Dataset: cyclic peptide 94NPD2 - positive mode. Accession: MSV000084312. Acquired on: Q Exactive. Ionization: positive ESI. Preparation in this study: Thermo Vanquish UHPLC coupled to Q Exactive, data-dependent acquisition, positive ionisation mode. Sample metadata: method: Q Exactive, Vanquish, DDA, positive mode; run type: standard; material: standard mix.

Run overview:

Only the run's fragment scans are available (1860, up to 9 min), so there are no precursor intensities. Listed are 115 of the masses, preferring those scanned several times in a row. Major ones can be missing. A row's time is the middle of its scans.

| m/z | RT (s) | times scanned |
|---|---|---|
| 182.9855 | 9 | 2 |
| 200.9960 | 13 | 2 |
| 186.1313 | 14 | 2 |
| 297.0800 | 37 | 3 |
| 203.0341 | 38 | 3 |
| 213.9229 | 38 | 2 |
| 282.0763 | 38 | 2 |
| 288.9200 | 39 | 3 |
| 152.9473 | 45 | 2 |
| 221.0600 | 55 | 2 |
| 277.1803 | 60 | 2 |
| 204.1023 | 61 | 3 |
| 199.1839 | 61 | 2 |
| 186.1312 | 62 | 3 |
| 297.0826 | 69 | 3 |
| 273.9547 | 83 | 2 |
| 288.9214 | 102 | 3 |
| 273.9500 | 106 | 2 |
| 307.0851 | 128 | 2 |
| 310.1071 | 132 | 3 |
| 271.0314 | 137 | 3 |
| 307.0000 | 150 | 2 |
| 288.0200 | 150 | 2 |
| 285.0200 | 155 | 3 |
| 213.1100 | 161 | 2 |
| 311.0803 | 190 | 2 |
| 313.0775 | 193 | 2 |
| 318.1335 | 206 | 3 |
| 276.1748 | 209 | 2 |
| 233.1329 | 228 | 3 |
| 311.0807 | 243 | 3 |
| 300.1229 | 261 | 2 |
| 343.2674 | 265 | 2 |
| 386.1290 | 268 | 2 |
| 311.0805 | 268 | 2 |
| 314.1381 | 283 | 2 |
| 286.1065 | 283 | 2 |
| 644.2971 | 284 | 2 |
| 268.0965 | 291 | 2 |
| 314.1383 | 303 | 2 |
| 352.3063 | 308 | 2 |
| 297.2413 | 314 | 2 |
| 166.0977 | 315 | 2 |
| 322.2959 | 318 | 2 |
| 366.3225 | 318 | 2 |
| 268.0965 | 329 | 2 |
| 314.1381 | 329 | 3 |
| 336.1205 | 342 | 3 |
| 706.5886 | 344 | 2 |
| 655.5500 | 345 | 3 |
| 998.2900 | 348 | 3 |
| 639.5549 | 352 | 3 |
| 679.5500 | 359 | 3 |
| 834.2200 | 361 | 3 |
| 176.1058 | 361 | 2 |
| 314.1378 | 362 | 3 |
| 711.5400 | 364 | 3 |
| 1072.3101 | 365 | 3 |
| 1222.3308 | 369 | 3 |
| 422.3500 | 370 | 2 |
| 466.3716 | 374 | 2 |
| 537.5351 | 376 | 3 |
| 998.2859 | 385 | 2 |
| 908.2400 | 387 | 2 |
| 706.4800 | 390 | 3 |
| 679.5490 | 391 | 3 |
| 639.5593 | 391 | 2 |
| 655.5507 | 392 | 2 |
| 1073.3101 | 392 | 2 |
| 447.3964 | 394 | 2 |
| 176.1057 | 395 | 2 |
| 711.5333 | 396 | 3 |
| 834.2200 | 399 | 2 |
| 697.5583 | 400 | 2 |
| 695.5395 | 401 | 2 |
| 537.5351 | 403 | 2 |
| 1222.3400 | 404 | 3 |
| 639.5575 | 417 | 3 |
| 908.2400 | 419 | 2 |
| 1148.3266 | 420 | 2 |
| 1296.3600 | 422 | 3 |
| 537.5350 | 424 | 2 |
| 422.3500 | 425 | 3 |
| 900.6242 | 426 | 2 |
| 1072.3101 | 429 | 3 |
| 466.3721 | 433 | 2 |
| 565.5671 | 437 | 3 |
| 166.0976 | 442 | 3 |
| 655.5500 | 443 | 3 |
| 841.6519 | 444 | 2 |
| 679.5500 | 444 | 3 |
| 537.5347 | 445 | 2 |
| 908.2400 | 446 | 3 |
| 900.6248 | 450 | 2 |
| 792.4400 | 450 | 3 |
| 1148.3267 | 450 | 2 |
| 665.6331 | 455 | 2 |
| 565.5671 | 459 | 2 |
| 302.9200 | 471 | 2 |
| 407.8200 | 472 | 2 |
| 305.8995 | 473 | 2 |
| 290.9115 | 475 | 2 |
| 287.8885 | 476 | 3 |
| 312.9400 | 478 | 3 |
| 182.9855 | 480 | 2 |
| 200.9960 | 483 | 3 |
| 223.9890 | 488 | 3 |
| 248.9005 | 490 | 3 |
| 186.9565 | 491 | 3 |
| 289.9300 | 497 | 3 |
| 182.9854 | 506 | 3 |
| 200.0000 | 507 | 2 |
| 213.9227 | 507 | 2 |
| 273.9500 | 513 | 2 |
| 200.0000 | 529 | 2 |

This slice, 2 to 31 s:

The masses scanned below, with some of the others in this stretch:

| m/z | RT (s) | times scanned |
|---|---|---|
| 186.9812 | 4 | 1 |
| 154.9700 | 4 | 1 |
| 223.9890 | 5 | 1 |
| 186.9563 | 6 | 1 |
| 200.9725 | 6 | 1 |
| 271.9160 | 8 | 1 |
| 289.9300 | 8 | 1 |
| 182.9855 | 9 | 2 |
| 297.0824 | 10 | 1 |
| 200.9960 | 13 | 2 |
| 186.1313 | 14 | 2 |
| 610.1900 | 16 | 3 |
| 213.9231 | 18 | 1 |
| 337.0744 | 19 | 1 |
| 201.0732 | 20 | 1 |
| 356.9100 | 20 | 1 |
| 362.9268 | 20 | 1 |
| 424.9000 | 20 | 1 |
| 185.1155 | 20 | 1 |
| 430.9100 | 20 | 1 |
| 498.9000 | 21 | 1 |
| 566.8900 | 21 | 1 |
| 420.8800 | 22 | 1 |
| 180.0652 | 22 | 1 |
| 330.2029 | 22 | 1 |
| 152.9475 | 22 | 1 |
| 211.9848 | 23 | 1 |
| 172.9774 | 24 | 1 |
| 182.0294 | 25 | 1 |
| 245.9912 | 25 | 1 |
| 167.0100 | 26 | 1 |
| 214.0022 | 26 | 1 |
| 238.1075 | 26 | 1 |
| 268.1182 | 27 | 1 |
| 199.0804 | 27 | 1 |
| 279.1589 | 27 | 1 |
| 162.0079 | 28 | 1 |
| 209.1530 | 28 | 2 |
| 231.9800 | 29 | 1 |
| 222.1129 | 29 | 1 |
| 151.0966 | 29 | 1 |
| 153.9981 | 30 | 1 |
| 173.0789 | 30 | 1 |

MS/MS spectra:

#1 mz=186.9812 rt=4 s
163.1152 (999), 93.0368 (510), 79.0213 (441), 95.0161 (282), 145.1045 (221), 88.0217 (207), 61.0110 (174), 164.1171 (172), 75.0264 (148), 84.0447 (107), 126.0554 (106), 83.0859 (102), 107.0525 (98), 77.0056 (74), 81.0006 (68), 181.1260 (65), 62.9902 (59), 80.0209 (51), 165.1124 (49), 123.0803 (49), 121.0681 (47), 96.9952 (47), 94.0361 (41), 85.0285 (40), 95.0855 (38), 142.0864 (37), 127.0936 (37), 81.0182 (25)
No formula scored well. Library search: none.

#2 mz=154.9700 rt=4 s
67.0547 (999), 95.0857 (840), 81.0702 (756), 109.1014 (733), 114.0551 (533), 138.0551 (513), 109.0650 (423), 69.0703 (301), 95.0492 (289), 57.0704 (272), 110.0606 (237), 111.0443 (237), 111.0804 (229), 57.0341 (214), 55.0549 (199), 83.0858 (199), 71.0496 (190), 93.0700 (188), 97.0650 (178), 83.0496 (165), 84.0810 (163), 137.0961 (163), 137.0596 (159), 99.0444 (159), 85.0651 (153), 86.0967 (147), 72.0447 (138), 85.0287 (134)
No formula scored well. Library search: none.

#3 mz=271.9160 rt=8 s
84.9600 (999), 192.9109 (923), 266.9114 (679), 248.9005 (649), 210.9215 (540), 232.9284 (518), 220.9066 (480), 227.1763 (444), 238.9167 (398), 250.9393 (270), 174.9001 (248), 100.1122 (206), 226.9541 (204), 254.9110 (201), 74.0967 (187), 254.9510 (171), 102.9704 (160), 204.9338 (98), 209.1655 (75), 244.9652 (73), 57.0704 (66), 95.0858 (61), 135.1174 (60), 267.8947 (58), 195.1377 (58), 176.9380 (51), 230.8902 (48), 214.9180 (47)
Likely inorganic or metal-containing ion. Confidence 0.80.

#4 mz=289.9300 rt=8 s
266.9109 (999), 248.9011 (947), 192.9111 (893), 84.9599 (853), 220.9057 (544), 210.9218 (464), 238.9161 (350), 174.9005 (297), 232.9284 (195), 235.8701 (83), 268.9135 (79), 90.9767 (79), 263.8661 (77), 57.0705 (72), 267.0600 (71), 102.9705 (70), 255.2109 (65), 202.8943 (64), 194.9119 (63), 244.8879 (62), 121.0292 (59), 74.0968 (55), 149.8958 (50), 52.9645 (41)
Likely inorganic or metal-containing ion. Confidence 0.80.

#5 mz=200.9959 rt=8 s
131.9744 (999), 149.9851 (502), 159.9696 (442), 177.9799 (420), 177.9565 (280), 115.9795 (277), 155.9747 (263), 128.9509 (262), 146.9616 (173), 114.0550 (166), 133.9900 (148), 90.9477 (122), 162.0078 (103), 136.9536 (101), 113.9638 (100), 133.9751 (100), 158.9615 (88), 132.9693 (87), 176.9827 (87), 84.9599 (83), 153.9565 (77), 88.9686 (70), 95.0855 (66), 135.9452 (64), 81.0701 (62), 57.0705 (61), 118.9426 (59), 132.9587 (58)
Likely inorganic or metal-containing ion. Confidence 0.80.

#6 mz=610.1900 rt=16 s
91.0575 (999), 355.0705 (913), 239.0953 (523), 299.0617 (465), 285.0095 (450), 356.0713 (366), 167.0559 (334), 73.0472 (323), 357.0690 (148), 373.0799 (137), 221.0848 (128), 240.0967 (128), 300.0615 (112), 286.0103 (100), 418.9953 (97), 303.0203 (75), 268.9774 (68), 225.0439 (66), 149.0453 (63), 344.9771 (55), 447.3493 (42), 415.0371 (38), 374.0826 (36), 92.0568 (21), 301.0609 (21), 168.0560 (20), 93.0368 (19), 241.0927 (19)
Likely siloxane background ion. Confidence 0.95.

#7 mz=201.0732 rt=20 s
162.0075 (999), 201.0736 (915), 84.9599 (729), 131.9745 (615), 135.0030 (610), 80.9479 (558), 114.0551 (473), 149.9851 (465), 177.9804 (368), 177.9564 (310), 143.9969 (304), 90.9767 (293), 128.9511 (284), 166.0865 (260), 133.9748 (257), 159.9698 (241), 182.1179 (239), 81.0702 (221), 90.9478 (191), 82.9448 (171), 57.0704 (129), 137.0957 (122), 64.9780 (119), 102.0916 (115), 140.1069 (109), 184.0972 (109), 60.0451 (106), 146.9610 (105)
Small ions: 57.0704 C4H9+. No formula scored well. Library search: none.

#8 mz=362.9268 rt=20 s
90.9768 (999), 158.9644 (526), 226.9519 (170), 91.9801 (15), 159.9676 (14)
Likely salt cluster ion. Confidence 0.94.

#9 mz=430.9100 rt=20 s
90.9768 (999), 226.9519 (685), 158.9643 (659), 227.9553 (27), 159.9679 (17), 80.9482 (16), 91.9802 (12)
Likely salt cluster ion. Confidence 0.80.

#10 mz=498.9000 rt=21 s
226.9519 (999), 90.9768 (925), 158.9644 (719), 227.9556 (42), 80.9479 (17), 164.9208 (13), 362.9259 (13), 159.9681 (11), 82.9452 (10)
Likely salt cluster ion. Confidence 0.96.

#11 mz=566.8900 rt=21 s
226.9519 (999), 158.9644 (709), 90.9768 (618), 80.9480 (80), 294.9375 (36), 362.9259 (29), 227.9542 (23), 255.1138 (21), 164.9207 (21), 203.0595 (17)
Likely salt cluster ion. Confidence 0.80.

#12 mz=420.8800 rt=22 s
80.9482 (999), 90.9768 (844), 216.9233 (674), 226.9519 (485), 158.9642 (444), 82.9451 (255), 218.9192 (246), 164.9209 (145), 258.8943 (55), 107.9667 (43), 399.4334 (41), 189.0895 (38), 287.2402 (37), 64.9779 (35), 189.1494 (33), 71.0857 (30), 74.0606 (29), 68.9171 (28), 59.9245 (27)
Likely inorganic or metal-containing ion. Confidence 0.80.

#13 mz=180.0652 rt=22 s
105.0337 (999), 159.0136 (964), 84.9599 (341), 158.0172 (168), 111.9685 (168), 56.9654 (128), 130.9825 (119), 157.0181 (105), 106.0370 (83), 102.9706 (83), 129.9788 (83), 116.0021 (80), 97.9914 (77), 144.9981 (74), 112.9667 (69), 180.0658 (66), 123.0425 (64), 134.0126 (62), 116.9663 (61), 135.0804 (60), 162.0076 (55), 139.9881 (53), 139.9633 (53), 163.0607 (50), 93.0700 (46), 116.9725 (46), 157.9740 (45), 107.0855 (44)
Tentative composition C9H10NO3+. Much of the strong signal is not assigned to this ion.

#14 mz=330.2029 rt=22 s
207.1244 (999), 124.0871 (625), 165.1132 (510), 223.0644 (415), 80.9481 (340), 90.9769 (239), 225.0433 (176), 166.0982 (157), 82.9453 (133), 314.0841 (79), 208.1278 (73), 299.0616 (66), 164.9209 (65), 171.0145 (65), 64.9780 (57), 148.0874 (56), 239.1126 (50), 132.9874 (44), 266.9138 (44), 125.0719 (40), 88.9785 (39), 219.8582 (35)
Tentative composition C16H24N7O+. Confidence 0.51.
Peak assignments: 124.0871 = C6H10N3+ | 148.0874 = C8H10N3+ | 165.1132 = C8H13N4+ | 166.0982 = C8H12N3O+ | 207.1244 = C10H15N4O+

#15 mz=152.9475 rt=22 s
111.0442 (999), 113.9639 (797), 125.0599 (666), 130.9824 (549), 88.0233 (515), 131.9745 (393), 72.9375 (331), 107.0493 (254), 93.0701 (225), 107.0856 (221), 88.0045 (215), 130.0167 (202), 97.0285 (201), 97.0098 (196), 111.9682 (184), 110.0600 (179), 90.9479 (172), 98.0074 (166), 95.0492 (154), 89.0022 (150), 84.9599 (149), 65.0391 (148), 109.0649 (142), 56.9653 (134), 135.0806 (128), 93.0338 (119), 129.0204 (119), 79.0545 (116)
No formula scored well. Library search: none.

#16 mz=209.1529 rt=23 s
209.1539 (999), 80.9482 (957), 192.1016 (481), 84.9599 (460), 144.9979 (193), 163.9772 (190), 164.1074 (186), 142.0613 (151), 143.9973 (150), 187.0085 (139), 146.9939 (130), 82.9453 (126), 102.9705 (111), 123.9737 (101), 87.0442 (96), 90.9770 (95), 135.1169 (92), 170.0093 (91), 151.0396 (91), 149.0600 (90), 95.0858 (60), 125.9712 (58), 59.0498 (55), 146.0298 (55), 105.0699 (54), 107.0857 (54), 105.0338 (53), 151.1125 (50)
Tentative composition C13H21O2+. Much of the strong signal is not assigned to this ion.

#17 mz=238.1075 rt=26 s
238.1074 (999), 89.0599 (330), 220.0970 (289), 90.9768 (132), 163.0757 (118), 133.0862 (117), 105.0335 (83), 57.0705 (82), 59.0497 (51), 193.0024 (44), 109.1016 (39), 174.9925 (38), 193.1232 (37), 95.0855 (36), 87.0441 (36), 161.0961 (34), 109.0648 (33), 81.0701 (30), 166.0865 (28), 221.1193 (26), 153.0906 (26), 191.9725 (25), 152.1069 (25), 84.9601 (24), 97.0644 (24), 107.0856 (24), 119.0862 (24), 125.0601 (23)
Likely formula C12H15NO4 ([M+H]+, ion C12H16NO4+). Confidence 0.97.
Peak assignments: 57.0705 = C4H9+ | 59.0497 = C3H7O+ | 81.0701 = C6H9+ | 87.0441 = C4H7O2+ | 89.0599 = C4H9O2+ | 95.0855 = C7H11+ | 97.0644 = C6H9O+ | 105.0335 = C7H5O+ | 107.0856 = C8H11+ | 109.0648 = C7H9O+ | 109.1016 = C8H13+ | 119.0862 = C9H11+ | 125.0601 = C7H9O2+ | 133.0862 = C6H13O3+ | 152.1069 = C9H14NO+ (loss of C3H2O3) | 153.0906 = C9H13O2+ (loss of C3H3NO2) | 161.0961 = C11H13O+ (loss of CH3NO3) | 163.0757 = C10H11O2+ (loss of C2H5NO2) | 166.0865 = C9H12NO2+ (loss of C3H4O2) | 220.0970 = C12H14NO3+ (loss of H2O) | 238.1074 = C12H16NO4+ (precursor)
Structure candidates for C12H15NO4 [M+H]+, most likely first: 3-Hydroxycarbofuran, CNC(=O)Oc1cccc2c1OC(C)(C)C2O, p=12% | not listed, p=88%

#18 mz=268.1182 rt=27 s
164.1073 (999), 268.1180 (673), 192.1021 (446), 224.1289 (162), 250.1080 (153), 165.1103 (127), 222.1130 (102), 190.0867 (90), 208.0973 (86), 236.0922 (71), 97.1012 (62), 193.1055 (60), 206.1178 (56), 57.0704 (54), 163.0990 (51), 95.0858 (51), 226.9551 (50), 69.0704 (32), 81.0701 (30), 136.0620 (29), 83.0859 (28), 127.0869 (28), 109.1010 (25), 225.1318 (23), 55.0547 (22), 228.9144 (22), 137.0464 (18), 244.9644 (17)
Likely formula C13H17NO5 ([M+H]+, ion C13H18NO5+). Confidence 0.93.
Peak assignments: 57.0704 = C4H9+ | 95.0858 = C7H11+ | 97.1012 = C7H13+ | 164.1073 = C10H14NO+ | 190.0867 = C11H12NO2+ (loss of C2H6O3) | 192.1021 = C11H14NO2+ (loss of C2H4O3) | 206.1178 = C12H16NO2+ (loss of CH2O3) | 208.0973 = C11H14NO3+ (loss of C2H4O2) | 222.1130 = C12H16NO3+ (loss of CH2O2) | 224.1289 = C12H18NO3+ (loss of CO2) | 236.0922 = C12H14NO4+ (loss of CH4O) | 250.1080 = C13H16NO4+ (loss of H2O) | 268.1180 = C13H18NO5+ (precursor)

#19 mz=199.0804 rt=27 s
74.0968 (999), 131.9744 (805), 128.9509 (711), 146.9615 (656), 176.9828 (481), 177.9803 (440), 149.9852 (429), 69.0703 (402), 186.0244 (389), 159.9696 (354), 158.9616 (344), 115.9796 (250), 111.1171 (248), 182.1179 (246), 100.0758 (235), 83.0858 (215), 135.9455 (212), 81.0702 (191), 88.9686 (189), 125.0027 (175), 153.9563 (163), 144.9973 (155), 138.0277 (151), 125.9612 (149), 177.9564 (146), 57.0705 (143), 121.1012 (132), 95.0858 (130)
Small ions: 121.1012 C9H13+, 111.1171 C8H15+, 95.0858 C7H11+, 83.0858 C6H11+, 81.0702 C6H9+, 69.0703 C5H9+, 57.0705 C4H9+. No formula scored well. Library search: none.

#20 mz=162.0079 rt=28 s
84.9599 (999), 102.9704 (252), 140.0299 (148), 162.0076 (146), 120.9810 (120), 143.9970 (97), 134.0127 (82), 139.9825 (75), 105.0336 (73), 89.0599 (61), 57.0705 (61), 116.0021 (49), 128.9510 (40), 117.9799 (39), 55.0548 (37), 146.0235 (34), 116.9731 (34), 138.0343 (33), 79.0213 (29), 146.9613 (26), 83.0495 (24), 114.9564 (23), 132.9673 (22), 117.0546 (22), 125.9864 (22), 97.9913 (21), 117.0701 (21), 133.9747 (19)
Likely inorganic or metal-containing ion. Confidence 0.80.

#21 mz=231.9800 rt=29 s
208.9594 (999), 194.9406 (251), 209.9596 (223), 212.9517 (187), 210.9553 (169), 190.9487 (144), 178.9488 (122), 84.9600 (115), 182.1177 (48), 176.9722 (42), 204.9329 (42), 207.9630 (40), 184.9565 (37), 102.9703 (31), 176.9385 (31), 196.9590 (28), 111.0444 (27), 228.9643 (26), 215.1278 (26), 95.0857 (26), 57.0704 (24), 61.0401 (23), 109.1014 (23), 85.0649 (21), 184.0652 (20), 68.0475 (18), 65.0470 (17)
Likely inorganic or metal-containing ion. Confidence 0.80.

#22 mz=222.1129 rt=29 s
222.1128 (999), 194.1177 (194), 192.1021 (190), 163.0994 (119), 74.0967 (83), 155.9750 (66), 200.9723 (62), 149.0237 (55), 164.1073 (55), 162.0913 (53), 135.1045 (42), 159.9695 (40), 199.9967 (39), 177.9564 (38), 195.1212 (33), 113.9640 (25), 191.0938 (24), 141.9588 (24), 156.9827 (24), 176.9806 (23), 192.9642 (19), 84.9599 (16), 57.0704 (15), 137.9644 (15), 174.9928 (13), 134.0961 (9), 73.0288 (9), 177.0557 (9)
Tentative composition C12H16NO3+. Confidence 0.78.
Peak assignments: 57.0704 = C4H9+ | 73.0288 = C3H5O2+ | 74.0967 = C4H12N+ | 134.0961 = C9H12N+ (loss of C3H4O3) | 135.1045 = C9H13N+• | 149.0237 = C8H5O3+ (loss of C4H11N) | 162.0913 = C10H12NO+ (loss of C2H4O2) | 163.0994 = C10H13NO+• | 164.1073 = C10H14NO+ (loss of C2H2O2) | 177.0557 = C10H9O3+ (loss of C2H7N) | 191.0938 = C11H13NO2+• | 192.1021 = C11H14NO2+ (loss of CH2O) | 194.1177 = C11H16NO2+ (loss of CO) | 222.1128 = C12H16NO3+ (precursor)
Structure candidates, most likely first: hydrocotarnine, COc1c2c(cc3c1OCO3)CCN(C)C2 as [M+H]+, p=8% | [2-(1,3-benzodioxol-5-yl)-2-oxoethyl]-trimethylazanium, C[N+](C)(C)CC(=O)c1ccc2c(c1)OCO2 as [M]+, p=5% | not listed, p=87%

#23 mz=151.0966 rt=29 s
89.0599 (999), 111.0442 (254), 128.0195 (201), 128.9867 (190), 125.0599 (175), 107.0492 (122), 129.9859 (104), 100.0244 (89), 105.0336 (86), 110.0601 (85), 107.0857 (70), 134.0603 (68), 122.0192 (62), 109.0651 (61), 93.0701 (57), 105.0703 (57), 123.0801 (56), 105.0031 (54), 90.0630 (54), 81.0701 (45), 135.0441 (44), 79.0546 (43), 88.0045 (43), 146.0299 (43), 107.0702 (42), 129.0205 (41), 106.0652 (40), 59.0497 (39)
Likely formula C6H14O4 ([M+H]+, ion C6H15O4+). Much of the strong signal is not assigned to this ion.

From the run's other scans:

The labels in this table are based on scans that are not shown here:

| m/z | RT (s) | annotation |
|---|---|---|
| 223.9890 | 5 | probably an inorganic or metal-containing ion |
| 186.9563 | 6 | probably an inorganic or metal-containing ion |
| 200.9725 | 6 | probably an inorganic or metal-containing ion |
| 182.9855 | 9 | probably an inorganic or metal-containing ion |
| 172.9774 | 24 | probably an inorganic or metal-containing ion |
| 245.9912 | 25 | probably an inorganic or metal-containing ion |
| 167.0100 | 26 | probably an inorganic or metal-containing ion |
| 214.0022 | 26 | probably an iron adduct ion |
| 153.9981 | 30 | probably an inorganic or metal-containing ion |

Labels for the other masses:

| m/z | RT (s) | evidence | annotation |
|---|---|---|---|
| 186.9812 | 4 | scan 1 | unlabelled |
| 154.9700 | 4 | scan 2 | unlabelled |
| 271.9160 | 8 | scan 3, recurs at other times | probably an inorganic or metal-containing ion (perhaps background, or a peak's tail) |
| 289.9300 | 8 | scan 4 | probably an inorganic or metal-containing ion |
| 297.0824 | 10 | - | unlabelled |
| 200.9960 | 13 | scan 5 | probably an inorganic or metal-containing ion |
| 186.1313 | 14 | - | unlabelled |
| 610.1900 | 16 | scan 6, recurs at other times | probably a siloxane background ion (perhaps background, or a peak's tail) |
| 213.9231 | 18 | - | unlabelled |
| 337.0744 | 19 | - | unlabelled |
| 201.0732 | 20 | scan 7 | unlabelled |
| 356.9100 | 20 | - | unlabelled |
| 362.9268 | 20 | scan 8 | probably a salt cluster ion |
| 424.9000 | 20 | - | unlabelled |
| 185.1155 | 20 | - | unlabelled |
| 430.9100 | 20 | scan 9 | probably a salt cluster ion |
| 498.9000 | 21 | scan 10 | probably a salt cluster ion |
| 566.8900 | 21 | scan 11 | probably a salt cluster ion |
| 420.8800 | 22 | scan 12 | probably an inorganic or metal-containing ion |
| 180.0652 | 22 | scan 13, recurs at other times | tentatively C9H10NO3+ (the spectrum may be mixed) (perhaps background, or a peak's tail) |
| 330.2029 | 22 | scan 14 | tentatively C16H24N7O+ |
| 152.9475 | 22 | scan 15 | unlabelled |
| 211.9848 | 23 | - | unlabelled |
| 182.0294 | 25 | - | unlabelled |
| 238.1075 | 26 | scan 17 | probably C12H15NO4 [M+H]+ |
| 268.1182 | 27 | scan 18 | probably C13H17NO5 [M+H]+ |
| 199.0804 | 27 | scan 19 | unlabelled |
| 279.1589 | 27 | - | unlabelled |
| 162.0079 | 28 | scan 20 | probably an inorganic or metal-containing ion |
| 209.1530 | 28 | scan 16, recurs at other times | tentatively C13H21O2+ (the spectrum may be mixed) (perhaps background, or a peak's tail) |
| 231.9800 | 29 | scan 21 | probably an inorganic or metal-containing ion |
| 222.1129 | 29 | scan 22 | tentatively C12H16NO3+ |
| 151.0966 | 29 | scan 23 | probably C6H14O4 [M+H]+ (the spectrum may be mixed) |
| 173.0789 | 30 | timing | probably [M+Na]+ of the molecule that gives 151.0966 (C6H14O4) |

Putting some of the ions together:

- At 29 s, 2 masses probably come from one molecule, C6H14O4: 151.0966 [M+H]+ and 173.0789 [M+Na]+.